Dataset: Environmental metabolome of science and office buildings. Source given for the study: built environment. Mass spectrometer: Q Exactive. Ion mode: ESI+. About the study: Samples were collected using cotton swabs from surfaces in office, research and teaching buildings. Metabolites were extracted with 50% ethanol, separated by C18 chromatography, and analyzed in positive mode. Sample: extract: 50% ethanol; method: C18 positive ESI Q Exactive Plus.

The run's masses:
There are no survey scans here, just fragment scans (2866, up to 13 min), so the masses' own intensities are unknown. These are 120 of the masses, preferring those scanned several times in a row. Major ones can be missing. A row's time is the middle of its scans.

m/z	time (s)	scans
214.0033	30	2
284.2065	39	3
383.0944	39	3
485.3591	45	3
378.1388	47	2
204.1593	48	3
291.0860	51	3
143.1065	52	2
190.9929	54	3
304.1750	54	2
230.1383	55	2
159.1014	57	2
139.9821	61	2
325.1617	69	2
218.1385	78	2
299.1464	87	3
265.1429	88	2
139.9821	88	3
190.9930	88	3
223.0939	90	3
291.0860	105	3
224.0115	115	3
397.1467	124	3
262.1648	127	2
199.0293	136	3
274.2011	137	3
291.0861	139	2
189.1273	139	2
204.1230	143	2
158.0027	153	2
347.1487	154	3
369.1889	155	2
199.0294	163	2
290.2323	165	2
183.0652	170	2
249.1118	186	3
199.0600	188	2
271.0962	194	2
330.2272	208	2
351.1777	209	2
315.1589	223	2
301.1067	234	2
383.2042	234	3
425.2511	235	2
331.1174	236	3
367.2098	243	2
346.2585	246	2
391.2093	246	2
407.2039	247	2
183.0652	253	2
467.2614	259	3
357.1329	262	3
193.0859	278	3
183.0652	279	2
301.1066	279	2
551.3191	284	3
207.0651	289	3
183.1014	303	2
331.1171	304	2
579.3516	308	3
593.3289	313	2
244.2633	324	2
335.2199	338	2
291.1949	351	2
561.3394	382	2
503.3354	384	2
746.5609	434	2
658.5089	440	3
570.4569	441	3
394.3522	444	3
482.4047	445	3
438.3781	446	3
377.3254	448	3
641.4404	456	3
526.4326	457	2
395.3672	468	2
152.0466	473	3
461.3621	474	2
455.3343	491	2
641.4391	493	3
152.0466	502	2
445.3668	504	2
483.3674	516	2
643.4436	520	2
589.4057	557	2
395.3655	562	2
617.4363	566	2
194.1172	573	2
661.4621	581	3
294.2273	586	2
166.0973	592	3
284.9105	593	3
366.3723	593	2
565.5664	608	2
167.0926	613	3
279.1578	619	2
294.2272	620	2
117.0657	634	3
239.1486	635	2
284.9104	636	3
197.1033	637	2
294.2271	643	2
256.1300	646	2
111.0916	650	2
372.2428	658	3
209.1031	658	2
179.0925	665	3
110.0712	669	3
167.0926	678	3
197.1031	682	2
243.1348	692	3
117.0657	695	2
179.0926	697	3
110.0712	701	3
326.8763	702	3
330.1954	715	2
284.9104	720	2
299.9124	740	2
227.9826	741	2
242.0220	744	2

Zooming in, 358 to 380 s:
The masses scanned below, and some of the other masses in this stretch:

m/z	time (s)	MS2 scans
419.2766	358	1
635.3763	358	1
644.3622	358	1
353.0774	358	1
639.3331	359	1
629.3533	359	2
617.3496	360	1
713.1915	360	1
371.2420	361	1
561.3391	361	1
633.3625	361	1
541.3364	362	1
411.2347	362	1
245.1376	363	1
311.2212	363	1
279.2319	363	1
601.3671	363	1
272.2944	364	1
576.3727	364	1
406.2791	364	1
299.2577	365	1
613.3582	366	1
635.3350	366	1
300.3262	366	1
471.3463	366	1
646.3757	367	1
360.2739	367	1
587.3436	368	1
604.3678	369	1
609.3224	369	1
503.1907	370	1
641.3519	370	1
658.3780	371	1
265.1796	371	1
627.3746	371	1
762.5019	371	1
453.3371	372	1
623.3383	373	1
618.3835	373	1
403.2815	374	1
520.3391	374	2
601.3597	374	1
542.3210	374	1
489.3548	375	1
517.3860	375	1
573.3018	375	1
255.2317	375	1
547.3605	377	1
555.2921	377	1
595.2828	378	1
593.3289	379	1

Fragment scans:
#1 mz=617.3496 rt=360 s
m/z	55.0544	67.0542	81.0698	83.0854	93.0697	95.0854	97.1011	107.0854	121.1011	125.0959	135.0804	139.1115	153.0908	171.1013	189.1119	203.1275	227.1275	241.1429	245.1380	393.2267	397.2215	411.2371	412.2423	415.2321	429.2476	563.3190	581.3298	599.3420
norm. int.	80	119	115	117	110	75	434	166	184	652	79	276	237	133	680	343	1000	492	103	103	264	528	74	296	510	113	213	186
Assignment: Best ion formula, uncertain: C31H53O12+.
Assigned peaks: 599.3420 C31H51O11+ (H2O lost); 581.3298 C31H49O10+ (2 H2O lost); 563.3190 C31H47O9+ (3 H2O lost); 429.2476 C22H37O8+; 415.2321 C21H35O8+; 411.2371 C22H35O7+; 397.2215 C21H33O7+; 393.2267 C22H33O6+; 245.1380 C12H21O5+; 241.1429 C13H21O4+; 227.1275 C12H19O4+; 203.1275 C10H19O4+; 189.1119 C9H17O4+; 171.1013 C9H15O3+; 153.0908 C9H13O2+; 139.1115 C9H15O+; 135.0804 C9H11O+; 107.0854 C8H11+; 97.1011 C7H13+; 95.0854 C7H11+; 93.0697 C7H9+; 83.0854 C6H11+; 81.0698 C6H9+; 67.0542 C5H7+; 55.0544 C4H7+

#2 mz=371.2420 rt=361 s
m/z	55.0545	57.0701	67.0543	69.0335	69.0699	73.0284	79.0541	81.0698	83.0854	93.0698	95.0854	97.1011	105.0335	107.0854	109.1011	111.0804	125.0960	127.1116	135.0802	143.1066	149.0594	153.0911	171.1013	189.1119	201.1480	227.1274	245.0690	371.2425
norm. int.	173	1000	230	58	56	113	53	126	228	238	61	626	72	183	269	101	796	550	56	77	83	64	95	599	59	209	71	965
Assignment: Best ion formula, uncertain: C20H35O6+. Confidence 0.88.
Assigned peaks: 371.2425 C20H35O6+ (precursor); 227.1274 C12H19O4+; 201.1480 C11H21O3+; 189.1119 C9H17O4+; 171.1013 C9H15O3+; 153.0911 C9H13O2+; 149.0594 C9H9O2+; 143.1066 C8H15O2+; 135.0802 C9H11O+; 127.1116 C8H15O+; 111.0804 C7H11O+; 109.1011 C8H13+; 107.0854 C8H11+; 105.0335 C7H5O+; 97.1011 C7H13+; 95.0854 C7H11+; 93.0698 C7H9+; 83.0854 C6H11+; 81.0698 C6H9+; 79.0541 C6H7+; 73.0284 C3H5O2+; 69.0699 C5H9+; 69.0335 C4H5O+; 67.0543 C5H7+; 57.0701 C4H9+; 55.0545 C4H7+

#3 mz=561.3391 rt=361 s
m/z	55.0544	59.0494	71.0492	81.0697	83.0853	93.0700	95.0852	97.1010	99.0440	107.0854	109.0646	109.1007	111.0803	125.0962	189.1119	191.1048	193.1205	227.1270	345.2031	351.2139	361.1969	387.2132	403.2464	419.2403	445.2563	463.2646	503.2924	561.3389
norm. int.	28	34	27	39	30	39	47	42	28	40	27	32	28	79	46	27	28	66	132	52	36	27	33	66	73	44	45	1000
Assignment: Likely formula C30H50O8 ([M+Na]+, ion C30H50NaO8+). Confidence 0.91.
Assigned peaks: 561.3389 C30H50NaO8+ (precursor); 463.2646 C24H40NaO7+ (C6H10O lost); 445.2563 C24H38NaO6+; 419.2403 C22H36NaO6+; 387.2132 C21H32NaO5+; 361.1969 C19H30NaO5+; 351.2139 C18H32NaO5+; 345.2031 C19H30NaO4+; 227.1270 C12H19O4+; 193.1205 C10H18NaO2+; 191.1048 C10H16NaO2+; 189.1119 C9H17O4+; 111.0803 C7H11O+; 109.1007 C8H13+; 109.0646 C7H9O+; 107.0854 C8H11+; 99.0440 C5H7O2+; 97.1010 C7H13+; 95.0852 C7H11+; 93.0700 C7H9+; 83.0853 C6H11+; 81.0697 C6H9+; 71.0492 C4H7O+; 59.0494 C3H7O+; 55.0544 C4H7+

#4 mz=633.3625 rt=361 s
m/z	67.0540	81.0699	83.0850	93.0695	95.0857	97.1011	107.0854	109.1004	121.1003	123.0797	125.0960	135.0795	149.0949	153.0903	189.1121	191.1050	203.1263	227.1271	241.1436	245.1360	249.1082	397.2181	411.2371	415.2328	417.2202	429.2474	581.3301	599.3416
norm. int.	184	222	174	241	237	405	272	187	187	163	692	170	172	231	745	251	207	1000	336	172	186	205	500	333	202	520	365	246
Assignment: Small ions: 107.0854 C8H11+, 97.1011 C7H13+, 95.0857 C7H11+, 93.0695 C7H9+, 83.0850 C6H11+, 81.0699 C6H9+, 67.0540 C5H7+.

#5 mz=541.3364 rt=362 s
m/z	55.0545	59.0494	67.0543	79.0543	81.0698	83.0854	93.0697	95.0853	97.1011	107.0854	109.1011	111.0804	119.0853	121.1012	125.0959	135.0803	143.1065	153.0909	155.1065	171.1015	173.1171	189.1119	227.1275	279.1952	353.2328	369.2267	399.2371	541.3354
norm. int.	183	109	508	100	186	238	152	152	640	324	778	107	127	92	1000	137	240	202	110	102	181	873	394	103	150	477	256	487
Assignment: Best ion formula, uncertain: C29H49O9+. A better scan would help confirm this. Confidence 0.76.
Assigned peaks: 541.3354 C29H49O9+ (precursor); 399.2371 C21H35O7+; 369.2267 C20H33O6+; 353.2328 C20H33O5+; 279.1952 C17H27O3+; 227.1275 C12H19O4+; 189.1119 C9H17O4+; 173.1171 C9H17O3+; 171.1015 C9H15O3+; 155.1065 C9H15O2+; 153.0909 C9H13O2+; 143.1065 C8H15O2+; 135.0803 C9H11O+; 119.0853 C9H11+; 111.0804 C7H11O+; 109.1011 C8H13+; 107.0854 C8H11+; 97.1011 C7H13+; 95.0853 C7H11+; 93.0697 C7H9+; 83.0854 C6H11+; 81.0698 C6H9+; 79.0543 C6H7+; 67.0543 C5H7+; 59.0494 C3H7O+; 55.0545 C4H7+

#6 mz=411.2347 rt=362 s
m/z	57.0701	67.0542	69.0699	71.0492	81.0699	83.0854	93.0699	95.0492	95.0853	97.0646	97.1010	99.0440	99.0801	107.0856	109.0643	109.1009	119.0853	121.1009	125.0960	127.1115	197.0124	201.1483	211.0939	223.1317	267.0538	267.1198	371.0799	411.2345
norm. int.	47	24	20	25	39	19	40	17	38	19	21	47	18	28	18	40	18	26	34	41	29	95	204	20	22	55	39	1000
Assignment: Best ion formula, uncertain: C20H36NaO7+.
Assigned peaks: 411.2345 C20H36NaO7+ (precursor); 267.1198 C12H20NaO5+; 223.1317 C13H19O3+; 211.0939 C9H16NaO4+; 201.1483 C11H21O3+; 127.1115 C8H15O+; 119.0853 C9H11+; 109.1009 C8H13+; 109.0643 C7H9O+; 107.0856 C8H11+; 99.0801 C6H11O+; 99.0440 C5H7O2+; 97.1010 C7H13+; 97.0646 C6H9O+; 95.0853 C7H11+; 95.0492 C6H7O+; 93.0699 C7H9+; 83.0854 C6H11+; 81.0699 C6H9+; 71.0492 C4H7O+; 69.0699 C5H9+; 67.0542 C5H7+; 57.0701 C4H9+

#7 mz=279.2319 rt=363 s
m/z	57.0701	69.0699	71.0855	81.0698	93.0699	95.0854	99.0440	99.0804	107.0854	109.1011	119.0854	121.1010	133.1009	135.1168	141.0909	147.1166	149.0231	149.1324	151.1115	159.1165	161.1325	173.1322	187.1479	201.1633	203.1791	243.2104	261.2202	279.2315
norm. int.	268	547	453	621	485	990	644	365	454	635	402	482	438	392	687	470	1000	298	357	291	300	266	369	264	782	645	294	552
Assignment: Ion formula C18H31O2+; adduct and structure open. Confidence 0.99.
Assigned peaks: 279.2315 C18H31O2+ (precursor); 261.2202 C18H29O+ (H2O lost); 243.2104 C18H27+ (2 H2O lost); 203.1791 C15H23+ (C3H8O2 lost); 201.1633 C15H21+; 161.1325 C12H17+; 151.1115 C10H15O+; 149.1324 C11H17+; 147.1166 C11H15+; 141.0909 C8H13O2+; 135.1168 C10H15+; 133.1009 C10H13+; 119.0854 C9H11+; 109.1011 C8H13+; 107.0854 C8H11+; 99.0804 C6H11O+; 99.0440 C5H7O2+; 95.0854 C7H11+; 93.0699 C7H9+; 81.0698 C6H9+; 71.0855 C5H11+; 69.0699 C5H9+; 57.0701 C4H9+

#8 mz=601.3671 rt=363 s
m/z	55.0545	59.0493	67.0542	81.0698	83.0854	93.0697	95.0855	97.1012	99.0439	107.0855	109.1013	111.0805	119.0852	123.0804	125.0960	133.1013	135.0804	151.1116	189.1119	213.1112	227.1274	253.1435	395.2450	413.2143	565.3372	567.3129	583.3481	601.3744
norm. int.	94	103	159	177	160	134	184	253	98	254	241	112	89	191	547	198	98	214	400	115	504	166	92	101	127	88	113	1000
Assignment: Small ions: 151.1116 C10H15O+, 135.0804 C9H11O+, 133.1013 C10H13+, 123.0804 C8H11O+, 119.0852 C9H11+, 111.0805 C7H11O+, 109.1013 C8H13+, 107.0855 C8H11+, 99.0439 C5H7O2+, 97.1012 C7H13+, 95.0855 C7H11+, 93.0697 C7H9+, 83.0854 C6H11+, 81.0698 C6H9+, 67.0542 C5H7+, 59.0493 C3H7O+, 55.0545 C4H7+.

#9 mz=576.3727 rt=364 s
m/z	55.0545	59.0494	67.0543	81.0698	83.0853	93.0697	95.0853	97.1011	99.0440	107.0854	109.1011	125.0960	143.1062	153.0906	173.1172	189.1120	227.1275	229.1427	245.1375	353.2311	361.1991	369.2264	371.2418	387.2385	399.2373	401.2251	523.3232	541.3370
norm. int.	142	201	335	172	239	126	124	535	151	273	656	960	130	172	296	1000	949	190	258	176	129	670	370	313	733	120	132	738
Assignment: Best ion formula, uncertain: C29H54NO10+.
Assigned peaks: 541.3370 C29H49O9+ (H2O + NH3 lost); 399.2373 C21H35O7+; 387.2385 C20H35O7+; 371.2418 C20H35O6+; 369.2264 C20H33O6+; 353.2311 C20H33O5+; 245.1375 C12H21O5+; 229.1427 C12H21O4+; 227.1275 C12H19O4+; 189.1120 C9H17O4+; 173.1172 C9H17O3+; 153.0906 C9H13O2+; 143.1062 C8H15O2+; 109.1011 C8H13+; 107.0854 C8H11+; 99.0440 C5H7O2+; 97.1011 C7H13+; 95.0853 C7H11+; 93.0697 C7H9+; 83.0853 C6H11+; 81.0698 C6H9+; 67.0543 C5H7+; 59.0494 C3H7O+; 55.0545 C4H7+

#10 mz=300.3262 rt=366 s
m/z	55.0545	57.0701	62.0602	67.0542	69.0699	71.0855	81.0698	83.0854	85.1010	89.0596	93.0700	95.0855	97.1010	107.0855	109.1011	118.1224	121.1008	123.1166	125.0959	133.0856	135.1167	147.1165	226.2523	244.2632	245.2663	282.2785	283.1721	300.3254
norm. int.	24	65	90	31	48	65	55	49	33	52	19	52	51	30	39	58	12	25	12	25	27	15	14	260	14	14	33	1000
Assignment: Best ion formula, uncertain: C19H42NO+. A better scan would help confirm this. Confidence 0.82.
Assigned peaks: 300.3254 C19H42NO+ (precursor); 244.2632 C15H34NO+ (C4H8 lost); 226.2523 C15H32N+ (C4H10O lost); 123.1166 C9H15+; 118.1224 C6H16NO+; 109.1011 C8H13+; 97.1010 C7H13+; 95.0855 C7H11+; 85.1010 C6H13+; 83.0854 C6H11+; 81.0698 C6H9+; 71.0855 C5H11+; 69.0699 C5H9+; 67.0542 C5H7+; 62.0602 C2H8NO+; 57.0701 C4H9+; 55.0545 C4H7+

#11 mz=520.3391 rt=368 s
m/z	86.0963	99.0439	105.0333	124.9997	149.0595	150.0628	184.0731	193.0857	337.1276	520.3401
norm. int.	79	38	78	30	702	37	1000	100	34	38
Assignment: Likely formula C26H50NO7P ([M+H]+, ion C26H51NO7P+). Confidence 0.90. Likely class: Glycerophospholipids.
Assigned peaks: 520.3401 C26H51NO7P+ (precursor); 193.0857 C11H13O3+; 184.0731 C5H15NO4P+; 149.0595 C9H9O2+; 105.0333 C7H5O+; 86.0963 C5H12N+

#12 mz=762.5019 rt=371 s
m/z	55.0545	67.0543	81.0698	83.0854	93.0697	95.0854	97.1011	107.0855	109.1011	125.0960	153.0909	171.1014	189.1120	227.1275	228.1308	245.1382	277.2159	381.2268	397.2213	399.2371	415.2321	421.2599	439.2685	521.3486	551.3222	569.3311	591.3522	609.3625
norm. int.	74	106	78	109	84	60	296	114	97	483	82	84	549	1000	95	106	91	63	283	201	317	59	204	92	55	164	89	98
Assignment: Likely formula C39H68O13 ([M+NH4]+, ion C39H72NO13+). Confidence 0.74.
Assigned peaks: 439.2685 C24H39O7+; 415.2321 C21H35O8+; 399.2371 C21H35O7+; 397.2213 C21H33O7+; 381.2268 C21H33O6+; 277.2159 C18H29O2+; 245.1382 C12H21O5+; 227.1275 C12H19O4+; 189.1120 C9H17O4+; 171.1014 C9H15O3+; 153.0909 C9H13O2+; 109.1011 C8H13+; 107.0855 C8H11+; 97.1011 C7H13+; 95.0854 C7H11+; 93.0697 C7H9+; 83.0854 C6H11+; 81.0698 C6H9+; 67.0543 C5H7+; 55.0545 C4H7+

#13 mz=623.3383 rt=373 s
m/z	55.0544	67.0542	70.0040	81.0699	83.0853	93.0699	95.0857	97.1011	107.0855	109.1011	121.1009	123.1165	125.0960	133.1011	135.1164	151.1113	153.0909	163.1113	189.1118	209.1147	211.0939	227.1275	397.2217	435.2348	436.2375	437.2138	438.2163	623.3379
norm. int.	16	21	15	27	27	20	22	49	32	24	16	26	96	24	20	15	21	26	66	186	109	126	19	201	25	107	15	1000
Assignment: Likely formula C31H52O11 ([M+Na]+, ion C31H52NaO11+). Confidence 0.81.
Assigned peaks: 623.3379 C31H52NaO11+ (precursor); 437.2138 C21H34NaO8+; 435.2348 C22H36NaO7+; 397.2217 C21H33O7+; 227.1275 C12H19O4+; 211.0939 C9H16NaO4+; 209.1147 C10H18NaO3+; 189.1118 C9H17O4+; 163.1113 C11H15O+; 153.0909 C9H13O2+; 151.1113 C10H15O+; 135.1164 C10H15+; 133.1011 C10H13+; 123.1165 C9H15+; 109.1011 C8H13+; 107.0855 C8H11+; 97.1011 C7H13+; 95.0857 C7H11+; 93.0699 C7H9+; 83.0853 C6H11+; 81.0699 C6H9+; 67.0542 C5H7+; 55.0544 C4H7+

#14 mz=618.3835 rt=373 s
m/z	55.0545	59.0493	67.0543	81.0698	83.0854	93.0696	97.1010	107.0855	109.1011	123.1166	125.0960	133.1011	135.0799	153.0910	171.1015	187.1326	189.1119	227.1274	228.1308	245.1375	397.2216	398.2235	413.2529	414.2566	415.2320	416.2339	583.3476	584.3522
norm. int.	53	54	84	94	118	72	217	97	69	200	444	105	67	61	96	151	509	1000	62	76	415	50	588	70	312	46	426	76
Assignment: Comes out with scan 13, and the two masses fit one molecule, C31H52O11, as [M+Na]+ there and [M+NH4]+ here. So this ion is probably C31H56NO11+.
Assigned peaks: 583.3476 C31H51O10+ (H2O + NH3 lost); 415.2320 C21H35O8+; 413.2529 C22H37O7+; 397.2216 C21H33O7+; 245.1375 C12H21O5+; 227.1274 C12H19O4+; 189.1119 C9H17O4+; 187.1326 C10H19O3+; 171.1015 C9H15O3+; 153.0910 C9H13O2+; 135.0799 C9H11O+; 133.1011 C10H13+; 123.1166 C9H15+; 109.1011 C8H13+; 107.0855 C8H11+; 97.1010 C7H13+; 93.0696 C7H9+; 83.0854 C6H11+; 81.0698 C6H9+; 67.0543 C5H7+; 59.0493 C3H7O+; 55.0545 C4H7+

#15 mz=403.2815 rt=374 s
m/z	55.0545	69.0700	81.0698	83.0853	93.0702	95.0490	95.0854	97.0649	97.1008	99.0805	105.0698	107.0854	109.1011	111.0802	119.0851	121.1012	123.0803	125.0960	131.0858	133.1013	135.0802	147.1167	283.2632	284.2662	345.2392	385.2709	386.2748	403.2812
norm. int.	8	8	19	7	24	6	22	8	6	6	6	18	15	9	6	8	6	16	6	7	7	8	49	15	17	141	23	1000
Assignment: Likely formula C23H40O4 ([M+Na]+, ion C23H40NaO4+). Confidence 0.92.
Assigned peaks: 403.2812 C23H40NaO4+ (precursor); 385.2709 C23H38NaO3+ (H2O lost); 345.2392 C20H34NaO3+ (C3H6O lost); 283.2632 C18H35O2+; 147.1167 C11H15+; 135.0802 C9H11O+; 133.1013 C10H13+; 131.0858 C10H11+; 123.0803 C8H11O+; 111.0802 C7H11O+; 109.1011 C8H13+; 107.0854 C8H11+; 105.0698 C8H9+; 99.0805 C6H11O+; 97.1008 C7H13+; 97.0649 C6H9O+; 95.0854 C7H11+; 95.0490 C6H7O+; 93.0702 C7H9+; 83.0853 C6H11+; 81.0698 C6H9+; 69.0700 C5H9+; 55.0545 C4H7+

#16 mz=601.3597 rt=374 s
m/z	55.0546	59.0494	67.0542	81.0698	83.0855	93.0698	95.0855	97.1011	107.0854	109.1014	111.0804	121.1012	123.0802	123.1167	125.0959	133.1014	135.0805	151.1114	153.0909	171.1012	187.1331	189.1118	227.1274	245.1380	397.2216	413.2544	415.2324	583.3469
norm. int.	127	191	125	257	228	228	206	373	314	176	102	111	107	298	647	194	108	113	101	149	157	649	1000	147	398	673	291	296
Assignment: Ranked ion formulas (unconfirmed): C31H53O11+ 0.57; C32H49N4O7+ 0.36. Under C31H53O11+: peaks explained: 583.3469 C31H51O10+, 415.2324 C21H35O8+, 413.2544 C22H37O7+, 397.2216 C21H33O7+, 245.1380 C12H21O5+, 227.1274 C12H19O4+, 189.1118 C9H17O4+, 187.1331 C10H19O3+, 171.1012 C9H15O3+, 153.0909 C9H13O2+, 151.1114 C10H15O+, 135.0805 C9H11O+, 133.1014 C10H13+, 123.1167 C9H15+, 123.0802 C8H11O+, 111.0804 C7H11O+, 109.1014 C8H13+, 107.0854 C8H11+, 97.1011 C7H13+, 95.0855 C7H11+, 93.0698 C7H9+, 83.0855 C6H11+, 81.0698 C6H9+, 67.0542 C5H7+, 59.0494 C3H7O+, 55.0546 C4H7+.

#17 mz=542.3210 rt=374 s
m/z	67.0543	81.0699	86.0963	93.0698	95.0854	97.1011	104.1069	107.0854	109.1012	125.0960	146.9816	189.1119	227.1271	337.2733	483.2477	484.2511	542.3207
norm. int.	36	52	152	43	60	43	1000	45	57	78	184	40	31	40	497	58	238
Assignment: Elutes with scan 11, and the two masses fit one molecule, C26H50NO7P, as [M+H]+ there and [M+Na]+ here. That would make the ion C26H50NNaO7P+.
Assigned peaks: 542.3207 C26H50NNaO7P+ (precursor); 483.2477 C23H41NaO7P+ (C3H9N lost); 337.2733 C21H37O3+; 146.9816 C2H5NaO4P+; 109.1012 C8H13+; 107.0854 C8H11+; 104.1069 C5H14NO+; 97.1011 C7H13+; 95.0854 C7H11+; 93.0698 C7H9+; 86.0963 C5H12N+; 81.0699 C6H9+

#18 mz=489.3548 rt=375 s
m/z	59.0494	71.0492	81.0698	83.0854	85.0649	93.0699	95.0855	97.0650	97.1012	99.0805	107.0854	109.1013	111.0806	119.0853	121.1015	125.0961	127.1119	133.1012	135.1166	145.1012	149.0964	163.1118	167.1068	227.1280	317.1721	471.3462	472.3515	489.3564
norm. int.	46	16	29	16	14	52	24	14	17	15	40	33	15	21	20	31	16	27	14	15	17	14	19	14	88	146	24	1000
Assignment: Likely formula C28H50O5 ([M+Na]+, ion C28H50NaO5+). Confidence 0.76.
Assigned peaks: 489.3564 C28H50NaO5+ (precursor); 317.1721 C17H26NaO4+; 227.1280 C12H19O4+; 167.1068 C10H15O2+; 163.1118 C11H15O+; 149.0964 C10H13O+; 145.1012 C11H13+; 135.1166 C10H15+; 133.1012 C10H13+; 127.1119 C8H15O+; 119.0853 C9H11+; 111.0806 C7H11O+; 109.1013 C8H13+; 107.0854 C8H11+; 99.0805 C6H11O+; 97.1012 C7H13+; 97.0650 C6H9O+; 95.0855 C7H11+; 93.0699 C7H9+; 85.0649 C5H9O+; 83.0854 C6H11+; 81.0698 C6H9+; 71.0492 C4H7O+; 59.0494 C3H7O+

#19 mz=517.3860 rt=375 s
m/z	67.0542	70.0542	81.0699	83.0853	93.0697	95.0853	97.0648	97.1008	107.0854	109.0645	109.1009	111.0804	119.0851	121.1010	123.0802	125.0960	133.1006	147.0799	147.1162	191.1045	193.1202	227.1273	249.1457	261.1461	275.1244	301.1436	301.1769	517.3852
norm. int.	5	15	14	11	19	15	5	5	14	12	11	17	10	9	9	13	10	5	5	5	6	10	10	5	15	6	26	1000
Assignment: Best ion formula, uncertain: C30H54NaO5+. Confidence 0.57.
Assigned peaks: 517.3852 C30H54NaO5+ (precursor); 301.1769 C17H26NaO3+; 275.1244 C14H20NaO4+; 261.1461 C14H22NaO3+; 249.1457 C13H22NaO3+; 227.1273 C12H19O4+; 193.1202 C10H18NaO2+; 191.1045 C10H16NaO2+; 147.1162 C11H15+; 147.0799 C10H11O+; 133.1006 C10H13+; 123.0802 C8H11O+; 119.0851 C9H11+; 111.0804 C7H11O+; 109.1009 C8H13+; 109.0645 C7H9O+; 107.0854 C8H11+; 97.1008 C7H13+; 97.0648 C6H9O+; 95.0853 C7H11+; 93.0697 C7H9+; 83.0853 C6H11+; 81.0699 C6H9+; 67.0542 C5H7+

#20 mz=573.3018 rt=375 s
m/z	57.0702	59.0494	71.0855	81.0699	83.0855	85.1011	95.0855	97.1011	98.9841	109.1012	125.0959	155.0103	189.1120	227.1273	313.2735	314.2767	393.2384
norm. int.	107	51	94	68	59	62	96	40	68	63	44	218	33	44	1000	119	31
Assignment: Likely the lipid LPI 16:0 (C25H49O12P, [M+H]+). Confidence 0.77.
Assigned peaks: 313.2735 C19H37O3+; 227.1273 C12H19O4+; 155.0103 C3H8O5P+; 109.1012 C8H13+; 98.9841 H4O4P+; 97.1011 C7H13+; 95.0855 C7H11+; 85.1011 C6H13+; 83.0855 C6H11+; 81.0699 C6H9+; 71.0855 C5H11+; 59.0494 C3H7O+; 57.0702 C4H9+

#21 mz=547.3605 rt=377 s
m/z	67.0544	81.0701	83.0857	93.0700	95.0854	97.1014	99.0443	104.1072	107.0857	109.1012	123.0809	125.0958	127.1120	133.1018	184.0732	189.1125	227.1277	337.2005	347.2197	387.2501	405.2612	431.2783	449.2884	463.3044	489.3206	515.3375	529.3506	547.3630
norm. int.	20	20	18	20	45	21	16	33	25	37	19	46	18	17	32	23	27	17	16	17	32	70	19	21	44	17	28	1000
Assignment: Losses from the precursor: H2O to 529.3506. Small ions: 127.1120 C8H15O+, 123.0809 C8H11O+, 109.1012 C8H13+, 107.0857 C8H11+, 104.1072 C5H14NO+, 99.0443 C5H7O2+, 97.1014 C7H13+, 95.0854 C7H11+, 93.0700 C7H9+, 83.0857 C6H11+, 81.0701 C6H9+, 67.0544 C5H7+.

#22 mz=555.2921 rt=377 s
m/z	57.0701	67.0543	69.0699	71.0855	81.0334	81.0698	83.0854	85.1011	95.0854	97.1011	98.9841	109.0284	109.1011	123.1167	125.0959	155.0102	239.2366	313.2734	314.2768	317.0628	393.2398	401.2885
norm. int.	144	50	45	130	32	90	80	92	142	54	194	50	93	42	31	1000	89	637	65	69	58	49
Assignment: Elutes with scan 20, and together they fit one molecule, C25H49O12P, as [M+H]+ there and [M+H-H2O]+ here. Likely the lipid LPI 16:0 (C25H49O12P, [M+H-H2O]+). Confidence 0.83.
Assigned peaks: 401.2885 C22H41O6+; 393.2398 C19H38O6P+; 317.0628 C9H18O10P+; 313.2734 C19H37O3+; 239.2366 C16H31O+; 155.0102 C3H8O5P+; 123.1167 C9H15+; 109.1011 C8H13+; 109.0284 C6H5O2+; 98.9841 H4O4P+; 97.1011 C7H13+; 95.0854 C7H11+; 85.1011 C6H13+; 83.0854 C6H11+; 81.0698 C6H9+; 71.0855 C5H11+; 69.0699 C5H9+; 67.0543 C5H7+; 57.0701 C4H9+

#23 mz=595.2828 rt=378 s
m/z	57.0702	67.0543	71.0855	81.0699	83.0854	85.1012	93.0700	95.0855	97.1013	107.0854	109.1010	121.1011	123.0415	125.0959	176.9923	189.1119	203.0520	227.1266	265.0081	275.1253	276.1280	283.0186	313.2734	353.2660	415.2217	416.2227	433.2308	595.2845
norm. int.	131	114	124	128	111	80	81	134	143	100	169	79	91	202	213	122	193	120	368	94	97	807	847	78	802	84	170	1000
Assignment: Comes out with scan 20, and the two masses fit one molecule, C25H49O12P, as [M+H]+ there and [M+Na]+ here. Likely the lipid LPI 16:0 (C25H49O12P, [M+Na]+). Confidence 0.76.
Assigned peaks: 595.2845 C25H49NaO12P+ (precursor); 433.2308 C19H39NaO7P+; 415.2217 C19H37NaO6P+; 353.2660 C19H38NaO4+; 313.2734 C19H37O3+; 283.0186 C6H13NaO9P+; 265.0081 C6H11NaO8P+; 227.1266 C12H19O4+; 203.0520 C6H12NaO6+; 189.1119 C9H17O4+; 176.9923 C3H7NaO5P+; 123.0415 C5H8NaO2+; 109.1010 C8H13+; 107.0854 C8H11+; 97.1013 C7H13+; 95.0855 C7H11+; 93.0700 C7H9+; 85.1012 C6H13+; 83.0854 C6H11+; 81.0699 C6H9+; 71.0855 C5H11+; 67.0543 C5H7+; 57.0702 C4H9+

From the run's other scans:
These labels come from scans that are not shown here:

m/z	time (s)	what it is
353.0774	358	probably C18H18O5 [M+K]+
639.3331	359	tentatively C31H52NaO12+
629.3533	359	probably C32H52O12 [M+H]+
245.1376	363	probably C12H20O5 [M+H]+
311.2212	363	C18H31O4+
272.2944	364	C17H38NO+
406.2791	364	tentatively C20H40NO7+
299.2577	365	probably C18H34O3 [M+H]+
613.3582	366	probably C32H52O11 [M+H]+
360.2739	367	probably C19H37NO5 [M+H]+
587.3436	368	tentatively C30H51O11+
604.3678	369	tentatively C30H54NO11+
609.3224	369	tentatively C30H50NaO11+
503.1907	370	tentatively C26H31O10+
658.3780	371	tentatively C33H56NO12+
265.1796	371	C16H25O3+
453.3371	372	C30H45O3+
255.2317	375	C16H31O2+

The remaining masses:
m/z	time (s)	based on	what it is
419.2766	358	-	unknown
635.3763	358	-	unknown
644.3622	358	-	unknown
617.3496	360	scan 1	tentatively C31H53O12+
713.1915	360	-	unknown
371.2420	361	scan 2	tentatively C20H35O6+
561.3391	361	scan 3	probably C30H50O8 [M+Na]+
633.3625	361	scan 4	unknown
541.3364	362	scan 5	tentatively C29H49O9+
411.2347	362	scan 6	tentatively C20H36NaO7+
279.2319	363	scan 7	C18H31O2+
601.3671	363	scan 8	unknown
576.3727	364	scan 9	tentatively C29H54NO10+
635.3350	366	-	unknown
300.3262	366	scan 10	tentatively C19H42NO+
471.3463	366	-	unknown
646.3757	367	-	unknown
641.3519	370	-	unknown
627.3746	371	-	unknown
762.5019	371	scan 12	probably C39H68O13 [M+NH4]+
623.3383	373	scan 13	probably C31H52O11 [M+Na]+
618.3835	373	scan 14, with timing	probably [M+NH4]+ of the molecule that gives 623.3383 (C31H52O11)
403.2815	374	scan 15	probably C23H40O4 [M+Na]+
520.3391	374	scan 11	probably C26H50NO7P [M+H]+
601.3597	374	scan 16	unknown
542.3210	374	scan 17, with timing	probably [M+Na]+ of the molecule that gives 520.3391 (C26H50NO7P)
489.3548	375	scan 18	probably C28H50O5 [M+Na]+
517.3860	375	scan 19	tentatively C30H54NaO5+
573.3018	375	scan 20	likely LPI 16:0, C25H49O12P [M+H]+
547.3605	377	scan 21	unknown
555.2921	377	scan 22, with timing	probably [M+H-H2O]+ of the molecule that gives 573.3018 (likely LPI 16:0)
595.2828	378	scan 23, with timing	probably [M+Na]+ of the molecule that gives 573.3018 (likely LPI 16:0)
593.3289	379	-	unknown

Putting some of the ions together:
- At 373 s, 2 masses probably come from one molecule, C31H52O11: 623.3383 [M+Na]+ and 618.3835 [M+NH4]+.
- At 374 s, 2 masses probably come from one molecule, C26H50NO7P: 520.3391 [M+H]+ and 542.3210 [M+Na]+.
- At 375 s, 3 masses probably come from one molecule, likely LPI 16:0 (C25H49O12P): 573.3018 [M+H]+, 595.2828 [M+Na]+ and 555.2921 [M+H-H2O]+.